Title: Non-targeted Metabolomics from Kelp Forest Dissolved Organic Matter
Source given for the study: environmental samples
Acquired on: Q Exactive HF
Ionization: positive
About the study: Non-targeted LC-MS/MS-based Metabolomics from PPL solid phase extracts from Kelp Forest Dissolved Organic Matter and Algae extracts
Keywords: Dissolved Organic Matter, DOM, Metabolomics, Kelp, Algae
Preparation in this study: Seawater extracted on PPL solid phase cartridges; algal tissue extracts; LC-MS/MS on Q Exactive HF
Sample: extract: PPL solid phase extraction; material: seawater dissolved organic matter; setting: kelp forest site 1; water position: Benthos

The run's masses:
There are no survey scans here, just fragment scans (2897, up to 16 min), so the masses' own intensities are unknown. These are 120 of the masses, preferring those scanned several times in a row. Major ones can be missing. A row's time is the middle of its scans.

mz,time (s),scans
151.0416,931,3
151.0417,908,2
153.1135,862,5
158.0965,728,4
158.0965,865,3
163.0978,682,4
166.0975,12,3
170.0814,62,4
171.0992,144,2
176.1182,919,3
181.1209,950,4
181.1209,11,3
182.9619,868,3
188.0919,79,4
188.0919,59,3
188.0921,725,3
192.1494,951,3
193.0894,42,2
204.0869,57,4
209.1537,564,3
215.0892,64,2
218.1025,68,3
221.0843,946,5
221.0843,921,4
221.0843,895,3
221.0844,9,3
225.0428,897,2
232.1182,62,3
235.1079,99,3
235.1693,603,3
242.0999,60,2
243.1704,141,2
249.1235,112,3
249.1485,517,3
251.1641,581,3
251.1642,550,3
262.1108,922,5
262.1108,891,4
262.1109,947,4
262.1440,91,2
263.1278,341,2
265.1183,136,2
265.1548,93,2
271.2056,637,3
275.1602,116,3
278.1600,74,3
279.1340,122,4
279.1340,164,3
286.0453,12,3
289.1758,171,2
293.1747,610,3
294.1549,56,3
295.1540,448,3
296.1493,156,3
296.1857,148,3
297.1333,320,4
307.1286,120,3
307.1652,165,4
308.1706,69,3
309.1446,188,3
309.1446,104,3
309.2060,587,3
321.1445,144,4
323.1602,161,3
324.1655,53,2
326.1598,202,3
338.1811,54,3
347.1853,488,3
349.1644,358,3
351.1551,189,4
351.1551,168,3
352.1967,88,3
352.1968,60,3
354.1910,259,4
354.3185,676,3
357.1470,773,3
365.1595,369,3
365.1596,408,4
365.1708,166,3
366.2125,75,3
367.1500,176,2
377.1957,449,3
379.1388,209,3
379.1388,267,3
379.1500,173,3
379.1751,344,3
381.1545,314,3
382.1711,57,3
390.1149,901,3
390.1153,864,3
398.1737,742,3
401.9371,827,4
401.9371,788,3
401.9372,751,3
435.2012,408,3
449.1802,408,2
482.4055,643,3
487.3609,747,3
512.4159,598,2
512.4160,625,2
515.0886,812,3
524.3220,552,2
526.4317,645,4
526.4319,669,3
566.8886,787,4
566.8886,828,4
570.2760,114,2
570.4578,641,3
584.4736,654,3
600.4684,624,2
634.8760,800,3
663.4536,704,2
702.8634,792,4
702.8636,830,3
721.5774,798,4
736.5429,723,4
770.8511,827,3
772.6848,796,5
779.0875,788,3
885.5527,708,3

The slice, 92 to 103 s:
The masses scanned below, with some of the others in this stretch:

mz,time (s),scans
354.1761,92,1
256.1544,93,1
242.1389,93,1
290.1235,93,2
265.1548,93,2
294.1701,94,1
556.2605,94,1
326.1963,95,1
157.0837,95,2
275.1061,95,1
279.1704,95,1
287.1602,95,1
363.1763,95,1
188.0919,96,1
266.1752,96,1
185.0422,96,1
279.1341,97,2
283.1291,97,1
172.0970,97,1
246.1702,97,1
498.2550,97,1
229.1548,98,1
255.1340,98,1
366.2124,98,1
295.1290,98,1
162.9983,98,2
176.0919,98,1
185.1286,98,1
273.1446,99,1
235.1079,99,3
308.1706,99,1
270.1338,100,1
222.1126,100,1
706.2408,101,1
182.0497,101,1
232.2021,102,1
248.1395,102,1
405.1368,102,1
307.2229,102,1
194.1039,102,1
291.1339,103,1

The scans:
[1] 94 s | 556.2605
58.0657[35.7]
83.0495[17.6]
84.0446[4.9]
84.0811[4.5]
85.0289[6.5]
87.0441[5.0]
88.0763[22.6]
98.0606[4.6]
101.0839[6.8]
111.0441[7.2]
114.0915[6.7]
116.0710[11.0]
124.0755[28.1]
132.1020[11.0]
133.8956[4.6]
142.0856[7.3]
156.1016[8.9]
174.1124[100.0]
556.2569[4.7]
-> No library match. No confident formula. By mass alone: 174.1124 C8H16NO3+, 132.1020 C6H14NO2+, 116.0710 C5H10NO2+, 114.0915 C6H12NO+, 111.0441 C6H7O2+, 88.0763 C4H10NO+, 87.0441 C4H7O2+, 85.0289 C4H5O2+, 83.0495 C5H7O+, 58.0657 C3H8N+.

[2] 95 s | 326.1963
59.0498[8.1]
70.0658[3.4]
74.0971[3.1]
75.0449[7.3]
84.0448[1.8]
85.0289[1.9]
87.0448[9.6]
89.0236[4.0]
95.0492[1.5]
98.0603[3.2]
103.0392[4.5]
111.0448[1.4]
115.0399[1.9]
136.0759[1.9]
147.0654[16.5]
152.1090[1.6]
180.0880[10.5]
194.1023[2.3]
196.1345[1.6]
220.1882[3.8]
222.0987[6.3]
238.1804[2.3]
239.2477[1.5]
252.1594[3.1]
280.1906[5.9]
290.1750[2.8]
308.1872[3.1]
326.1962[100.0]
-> Composition C17H28NO5+; not identified further.
Peaks: m/z 326.1962 precursor; m/z 308.1872 C17H26NO4+; m/z 290.1750 C17H24NO3+; m/z 280.1906 C16H26NO3+; m/z 252.1594 C14H22NO3+; m/z 238.1804 C14H24NO2+; m/z 196.1345 C11H18NO2+; m/z 194.1023 C7H16NO5+; m/z 180.0880 C6H14NO5+; m/z 147.0654 C6H11O4+; m/z 136.0759 C8H10NO+; m/z 115.0399 C5H7O3+; m/z 111.0448 C6H7O2+; m/z 103.0392 C4H7O3+; m/z 98.0603 C5H8NO+; m/z 95.0492 C6H7O+; m/z 89.0236 C3H5O3+; m/z 87.0448 C4H7O2+; m/z 85.0289 C4H5O2+; m/z 84.0448 C4H6NO+; m/z 75.0449 C3H7O2+; m/z 74.0971 C4H12N+; m/z 70.0658 C4H8N+; m/z 59.0498 C3H7O+

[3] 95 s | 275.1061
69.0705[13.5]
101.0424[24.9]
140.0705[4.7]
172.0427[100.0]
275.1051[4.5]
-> Best ion formula, uncertain: C11H19N2O4S+.
Peaks: m/z 275.1051 precursor; m/z 172.0427 C7H10NO2S+; m/z 140.0705 C7H10NO2+; m/z 101.0424 C5H9S+; m/z 69.0705 C5H9+

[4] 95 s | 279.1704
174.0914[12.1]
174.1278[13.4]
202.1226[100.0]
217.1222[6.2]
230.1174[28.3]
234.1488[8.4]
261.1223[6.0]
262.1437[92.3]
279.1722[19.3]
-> Composition C15H23N2O3+; not identified further.
Peaks: m/z 279.1722 precursor; m/z 262.1437 C15H20NO3+; m/z 234.1488 C14H20NO2+; m/z 230.1174 C14H16NO2+; m/z 217.1222 C14H17O2+; m/z 202.1226 C13H16NO+; m/z 174.1278 C12H16N+; m/z 174.0914 C11H12NO+

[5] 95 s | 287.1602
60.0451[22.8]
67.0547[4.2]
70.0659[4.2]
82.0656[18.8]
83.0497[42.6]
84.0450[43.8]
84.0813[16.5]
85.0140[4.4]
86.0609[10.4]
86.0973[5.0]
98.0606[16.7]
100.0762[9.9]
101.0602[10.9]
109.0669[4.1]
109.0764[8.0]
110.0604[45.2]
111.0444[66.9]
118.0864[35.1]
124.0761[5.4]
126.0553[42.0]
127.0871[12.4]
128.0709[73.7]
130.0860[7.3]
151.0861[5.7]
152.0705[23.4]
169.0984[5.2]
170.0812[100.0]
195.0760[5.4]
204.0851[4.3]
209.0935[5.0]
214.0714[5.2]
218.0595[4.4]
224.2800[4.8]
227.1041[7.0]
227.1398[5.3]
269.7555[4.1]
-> Composition C13H23N2O5+; not identified further.
Peaks: m/z 227.1398 C11H19N2O3+; m/z 227.1041 C10H15N2O4+; m/z 214.0714 C9H12NO5+; m/z 209.0935 C10H13N2O3+; m/z 170.0812 C8H12NO3+; m/z 169.0984 C8H13N2O2+; m/z 152.0705 C8H10NO2+; m/z 151.0861 C8H11N2O+; m/z 130.0860 C6H12NO2+; m/z 128.0709 C6H10NO2+; m/z 127.0871 C6H11N2O+; m/z 126.0553 C6H8NO2+; m/z 124.0761 C7H10NO+; m/z 118.0864 C5H12NO2+; m/z 111.0444 C6H7O2+; m/z 110.0604 C6H8NO+; m/z 109.0764 C6H9N2+; m/z 101.0602 C5H9O2+; m/z 100.0762 C5H10NO+; m/z 98.0606 C5H8NO+; m/z 86.0973 C5H12N+; m/z 86.0609 C4H8NO+; m/z 84.0813 C5H10N+; m/z 84.0450 C4H6NO+; m/z 83.0497 C5H7O+; m/z 82.0656 C5H8N+; m/z 70.0659 C4H8N+; m/z 67.0547 C5H7+; m/z 60.0451 C2H6NO+

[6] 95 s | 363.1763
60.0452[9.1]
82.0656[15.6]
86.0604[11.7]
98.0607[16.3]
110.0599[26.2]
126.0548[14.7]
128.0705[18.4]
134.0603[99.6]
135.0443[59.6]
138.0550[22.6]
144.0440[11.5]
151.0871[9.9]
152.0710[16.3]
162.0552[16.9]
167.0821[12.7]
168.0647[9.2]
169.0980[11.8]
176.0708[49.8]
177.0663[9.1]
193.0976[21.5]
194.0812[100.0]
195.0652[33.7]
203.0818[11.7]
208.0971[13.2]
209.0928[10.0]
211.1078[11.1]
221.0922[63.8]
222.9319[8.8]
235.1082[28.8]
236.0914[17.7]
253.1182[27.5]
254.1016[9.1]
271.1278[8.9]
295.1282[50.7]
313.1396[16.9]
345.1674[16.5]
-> Likely formula C15H26N2O8 ([M+H]+, ion C15H27N2O8+). Class: Organooxygen compounds.
Peaks: m/z 313.1396 C14H21N2O6+; m/z 253.1182 C12H17N2O4+; m/z 236.0914 C12H14NO4+; m/z 235.1082 C12H15N2O3+; m/z 211.1078 C10H15N2O3+; m/z 195.0652 C10H11O4+; m/z 194.0812 C10H12NO3+; m/z 193.0976 C10H13N2O2+; m/z 177.0663 C9H9N2O2+; m/z 176.0708 C10H10NO2+; m/z 169.0980 C8H13N2O2+; m/z 167.0821 C8H11N2O2+; m/z 162.0552 C9H8NO2+; m/z 152.0710 C8H10NO2+; m/z 151.0871 C8H11N2O+; m/z 144.0440 C9H6NO+; m/z 138.0550 C7H8NO2+; m/z 135.0443 C8H7O2+; m/z 134.0603 C8H8NO+; m/z 128.0705 C6H10NO2+; m/z 126.0548 C6H8NO2+; m/z 110.0599 C6H8NO+; m/z 98.0607 C5H8NO+; m/z 86.0604 C4H8NO+; m/z 82.0656 C5H8N+; m/z 60.0452 C2H6NO+
Structure candidates for C15H26N2O8 [M+H]+, most likely first: COC(=O)C1(OC)CC(O)C(NC(C)=O)C(C(NC(C)=O)C(C)O)O1 (in silico) (0.14); other (0.86)

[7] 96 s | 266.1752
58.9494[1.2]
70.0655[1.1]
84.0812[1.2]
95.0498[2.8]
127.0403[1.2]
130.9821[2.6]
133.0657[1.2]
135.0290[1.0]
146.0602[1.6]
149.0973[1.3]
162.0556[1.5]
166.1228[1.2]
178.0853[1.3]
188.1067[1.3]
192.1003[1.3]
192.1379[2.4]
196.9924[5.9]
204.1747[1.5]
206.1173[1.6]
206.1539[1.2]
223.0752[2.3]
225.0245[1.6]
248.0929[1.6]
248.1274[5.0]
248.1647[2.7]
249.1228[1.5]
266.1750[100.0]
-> Likely formula C15H23NO3 ([M+H]+, ion C15H24NO3+).

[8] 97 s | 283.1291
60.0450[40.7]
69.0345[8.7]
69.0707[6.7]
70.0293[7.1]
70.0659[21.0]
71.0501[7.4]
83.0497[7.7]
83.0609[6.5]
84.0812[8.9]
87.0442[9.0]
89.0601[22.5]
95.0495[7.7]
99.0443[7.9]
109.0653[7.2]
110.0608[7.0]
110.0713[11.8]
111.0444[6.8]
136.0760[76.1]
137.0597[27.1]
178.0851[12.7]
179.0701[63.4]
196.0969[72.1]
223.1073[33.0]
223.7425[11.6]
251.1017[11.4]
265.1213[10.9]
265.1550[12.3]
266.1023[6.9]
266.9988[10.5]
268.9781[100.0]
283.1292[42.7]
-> Likely formula C13H18N2O5 ([M+H]+, ion C13H19N2O5+). Class: Carboxylic acids and derivatives.
Peaks: m/z 283.1292 precursor; m/z 266.1023 C13H16NO5+; m/z 223.1073 C11H15N2O3+; m/z 196.0969 C10H14NO3+; m/z 179.0701 C10H11O3+; m/z 137.0597 C8H9O2+; m/z 136.0760 C8H10NO+; m/z 111.0444 C6H7O2+; m/z 110.0608 C6H8NO+; m/z 109.0653 C7H9O+; m/z 99.0443 C5H7O2+; m/z 95.0495 C6H7O+; m/z 89.0601 C4H9O2+; m/z 87.0442 C4H7O2+; m/z 84.0812 C5H10N+; m/z 83.0609 C4H7N2+; m/z 83.0497 C5H7O+; m/z 71.0501 C4H7O+; m/z 70.0659 C4H8N+; m/z 70.0293 C3H4NO+; m/z 69.0707 C5H9+; m/z 69.0345 C4H5O+; m/z 60.0450 C2H6NO+

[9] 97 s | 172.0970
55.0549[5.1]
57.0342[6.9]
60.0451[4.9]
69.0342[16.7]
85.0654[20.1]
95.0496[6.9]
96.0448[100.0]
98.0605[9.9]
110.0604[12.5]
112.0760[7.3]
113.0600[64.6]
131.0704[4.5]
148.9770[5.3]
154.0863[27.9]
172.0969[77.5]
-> Composition C8H14NO3+; not identified further.
Peaks: m/z 172.0969 precursor; m/z 154.0863 C8H12NO2+; m/z 131.0704 C6H11O3+; m/z 113.0600 C6H9O2+; m/z 112.0760 C6H10NO+; m/z 110.0604 C6H8NO+; m/z 98.0605 C5H8NO+; m/z 96.0448 C5H6NO+; m/z 95.0496 C6H7O+; m/z 85.0654 C5H9O+; m/z 69.0342 C4H5O+; m/z 60.0451 C2H6NO+; m/z 57.0342 C3H5O+; m/z 55.0549 C4H7+

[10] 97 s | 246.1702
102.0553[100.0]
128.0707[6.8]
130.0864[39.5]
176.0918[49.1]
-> Composition C12H24NO4+; not identified further. Class: Carboxylic acids and derivatives.
Peaks: m/z 176.0918 C7H14NO4+; m/z 130.0864 C6H12NO2+; m/z 128.0707 C6H10NO2+; m/z 102.0553 C4H8NO2+

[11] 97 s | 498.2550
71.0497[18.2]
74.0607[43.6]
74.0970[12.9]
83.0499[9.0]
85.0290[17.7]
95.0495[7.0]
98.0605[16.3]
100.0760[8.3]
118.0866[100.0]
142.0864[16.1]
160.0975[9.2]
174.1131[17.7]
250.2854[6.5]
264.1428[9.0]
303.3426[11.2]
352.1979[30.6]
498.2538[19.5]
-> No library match. No confident formula. Mass differences fit C6H10O4 to 352.1979. By mass alone: 174.1131 C8H16NO3+, 160.0975 C7H14NO3+, 142.0864 C7H12NO2+, 118.0866 C5H12NO2+, 100.0760 C5H10NO+, 98.0605 C5H8NO+, 95.0495 C6H7O+, 85.0290 C4H5O2+, 74.0970 C4H12N+, 71.0497 C4H7O+.

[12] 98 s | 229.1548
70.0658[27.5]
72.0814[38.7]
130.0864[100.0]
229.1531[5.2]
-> Likely formula C11H20N2O3 ([M+H]+, ion C11H21N2O3+). Class: Carboxylic acids and derivatives.
Peaks: m/z 229.1531 precursor; m/z 130.0864 C6H12NO2+; m/z 72.0814 C4H10N+; m/z 70.0658 C4H8N+

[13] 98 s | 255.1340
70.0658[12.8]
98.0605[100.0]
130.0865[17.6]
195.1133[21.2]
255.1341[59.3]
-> Composition C12H19N2O4+; not identified further. Class: Carboxylic acids and derivatives.
Peaks: m/z 255.1341 precursor; m/z 195.1133 C10H15N2O2+; m/z 130.0865 C6H12NO2+; m/z 98.0605 C5H8NO+; m/z 70.0658 C4H8N+

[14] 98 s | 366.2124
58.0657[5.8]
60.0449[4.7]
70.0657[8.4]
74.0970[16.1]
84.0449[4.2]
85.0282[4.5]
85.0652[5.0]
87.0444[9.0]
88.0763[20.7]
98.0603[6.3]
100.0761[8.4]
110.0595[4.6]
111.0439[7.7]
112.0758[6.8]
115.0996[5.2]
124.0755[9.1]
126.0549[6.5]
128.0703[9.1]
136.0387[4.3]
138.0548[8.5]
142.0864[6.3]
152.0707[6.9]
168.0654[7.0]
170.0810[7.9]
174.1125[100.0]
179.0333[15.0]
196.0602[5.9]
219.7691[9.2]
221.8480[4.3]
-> Likely formula C16H31NO8 ([M+H]+, ion C16H32NO8+).
Peaks: m/z 196.0602 C9H10NO4+; m/z 179.0333 C9H7O4+; m/z 174.1125 C8H16NO3+; m/z 170.0810 C8H12NO3+; m/z 168.0654 C8H10NO3+; m/z 152.0707 C8H10NO2+; m/z 142.0864 C7H12NO2+; m/z 138.0548 C7H8NO2+; m/z 136.0387 C7H6NO2+; m/z 128.0703 C6H10NO2+; m/z 126.0549 C6H8NO2+; m/z 124.0755 C7H10NO+; m/z 112.0758 C6H10NO+; m/z 111.0439 C6H7O2+; m/z 110.0595 C6H8NO+; m/z 100.0761 C5H10NO+; m/z 98.0603 C5H8NO+; m/z 88.0763 C4H10NO+; m/z 87.0444 C4H7O2+; m/z 85.0652 C5H9O+; m/z 85.0282 C4H5O2+; m/z 84.0449 C4H6NO+; m/z 74.0970 C4H12N+; m/z 70.0657 C4H8N+; m/z 60.0449 C2H6NO+; m/z 58.0657 C3H8N+
Structure candidates for C16H31NO8 [M+H]+, most likely first: COC1C(C)OC(OC2C(C)OC(O)C(O)C2N(C)C)C(OC)C1O (0.38); other (0.62)

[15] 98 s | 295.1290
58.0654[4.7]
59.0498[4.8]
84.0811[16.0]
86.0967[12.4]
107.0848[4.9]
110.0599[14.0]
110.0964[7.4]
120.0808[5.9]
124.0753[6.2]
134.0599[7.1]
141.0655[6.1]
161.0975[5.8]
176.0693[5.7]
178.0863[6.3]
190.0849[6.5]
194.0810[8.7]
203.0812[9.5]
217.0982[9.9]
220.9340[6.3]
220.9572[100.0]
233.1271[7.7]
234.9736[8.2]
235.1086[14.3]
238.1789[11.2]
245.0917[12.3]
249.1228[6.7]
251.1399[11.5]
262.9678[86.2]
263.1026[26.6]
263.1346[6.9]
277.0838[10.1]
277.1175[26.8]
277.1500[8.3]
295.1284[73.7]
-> Likely formula C14H18N2O5 ([M+H]+, ion C14H19N2O5+).

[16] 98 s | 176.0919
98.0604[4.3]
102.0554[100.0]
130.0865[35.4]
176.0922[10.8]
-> Composition C7H14NO4+; not identified further. Class: Carboxylic acids and derivatives.
Peaks: m/z 176.0922 precursor; m/z 130.0865 C6H12NO2+; m/z 102.0554 C4H8NO2+; m/z 98.0604 C5H8NO+

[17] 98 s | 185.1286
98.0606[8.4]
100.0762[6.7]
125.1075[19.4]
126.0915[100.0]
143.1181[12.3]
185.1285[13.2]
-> Composition C9H17N2O2+; not identified further. Class: Pyrrolidines.
Peaks: m/z 185.1285 precursor; m/z 143.1181 C7H15N2O+; m/z 126.0915 C7H12NO+; m/z 125.1075 C7H13N2+; m/z 100.0762 C5H10NO+; m/z 98.0606 C5H8NO+

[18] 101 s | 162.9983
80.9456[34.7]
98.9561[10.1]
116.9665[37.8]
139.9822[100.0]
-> Likely inorganic or metal-containing ion.

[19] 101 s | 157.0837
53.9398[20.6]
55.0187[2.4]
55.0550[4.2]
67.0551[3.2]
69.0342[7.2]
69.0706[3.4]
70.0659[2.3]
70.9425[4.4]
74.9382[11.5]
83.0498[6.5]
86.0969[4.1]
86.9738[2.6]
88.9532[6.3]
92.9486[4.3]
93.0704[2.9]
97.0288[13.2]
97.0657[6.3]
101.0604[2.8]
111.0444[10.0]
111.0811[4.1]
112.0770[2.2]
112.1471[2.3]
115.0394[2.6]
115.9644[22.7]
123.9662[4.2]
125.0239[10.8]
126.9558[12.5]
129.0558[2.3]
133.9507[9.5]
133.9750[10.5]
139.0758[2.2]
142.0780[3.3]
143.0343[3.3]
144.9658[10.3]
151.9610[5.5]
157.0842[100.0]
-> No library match. No confident formula. By mass alone: 111.0444 C6H7O2+, 101.0604 C5H9O2+, 97.0288 C5H5O2+, 83.0498 C5H7O+.

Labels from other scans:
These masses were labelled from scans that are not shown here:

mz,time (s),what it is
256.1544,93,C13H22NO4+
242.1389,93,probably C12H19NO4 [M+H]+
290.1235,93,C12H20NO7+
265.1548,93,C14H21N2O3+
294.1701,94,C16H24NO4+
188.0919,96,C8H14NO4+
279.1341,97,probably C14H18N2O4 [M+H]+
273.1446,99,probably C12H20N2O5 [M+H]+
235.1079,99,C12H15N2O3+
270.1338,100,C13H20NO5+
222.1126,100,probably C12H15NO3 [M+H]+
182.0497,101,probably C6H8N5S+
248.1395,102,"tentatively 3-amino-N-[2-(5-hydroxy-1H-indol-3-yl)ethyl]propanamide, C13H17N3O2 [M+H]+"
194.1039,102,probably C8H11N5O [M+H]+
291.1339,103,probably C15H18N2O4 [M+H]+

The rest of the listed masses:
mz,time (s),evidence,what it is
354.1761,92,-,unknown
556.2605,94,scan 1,unknown
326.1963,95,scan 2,C17H28NO5+
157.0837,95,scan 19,unknown
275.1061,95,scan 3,tentatively C11H19N2O4S+
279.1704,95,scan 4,C15H23N2O3+
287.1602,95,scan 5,C13H23N2O5+
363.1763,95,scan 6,probably C15H26N2O8 [M+H]+
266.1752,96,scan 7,probably C15H23NO3 [M+H]+
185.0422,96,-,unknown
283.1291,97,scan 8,probably C13H18N2O5 [M+H]+
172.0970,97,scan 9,C8H14NO3+
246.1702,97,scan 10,C12H24NO4+
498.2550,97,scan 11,unknown
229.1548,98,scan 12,probably C11H20N2O3 [M+H]+
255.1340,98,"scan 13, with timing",probably [M+H-H2O]+ of the molecule that gives 273.1446 (C12H20N2O5)
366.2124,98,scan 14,probably C16H31NO8 [M+H]+
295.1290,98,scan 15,probably C14H18N2O5 [M+H]+
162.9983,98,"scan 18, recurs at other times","probably an inorganic or metal-containing ion (perhaps background, or a peak's tail)"
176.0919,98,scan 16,C7H14NO4+
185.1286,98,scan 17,C9H17N2O2+
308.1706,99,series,"likely a PEG-type polymer or detergent, one of a series with steps of C2H4O"
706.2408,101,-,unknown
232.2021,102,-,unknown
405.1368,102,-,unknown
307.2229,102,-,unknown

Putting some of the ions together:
- At 99 s, 2 masses probably come from one molecule, C12H20N2O5: 273.1446 [M+H]+ and 255.1340 [M+H-H2O]+.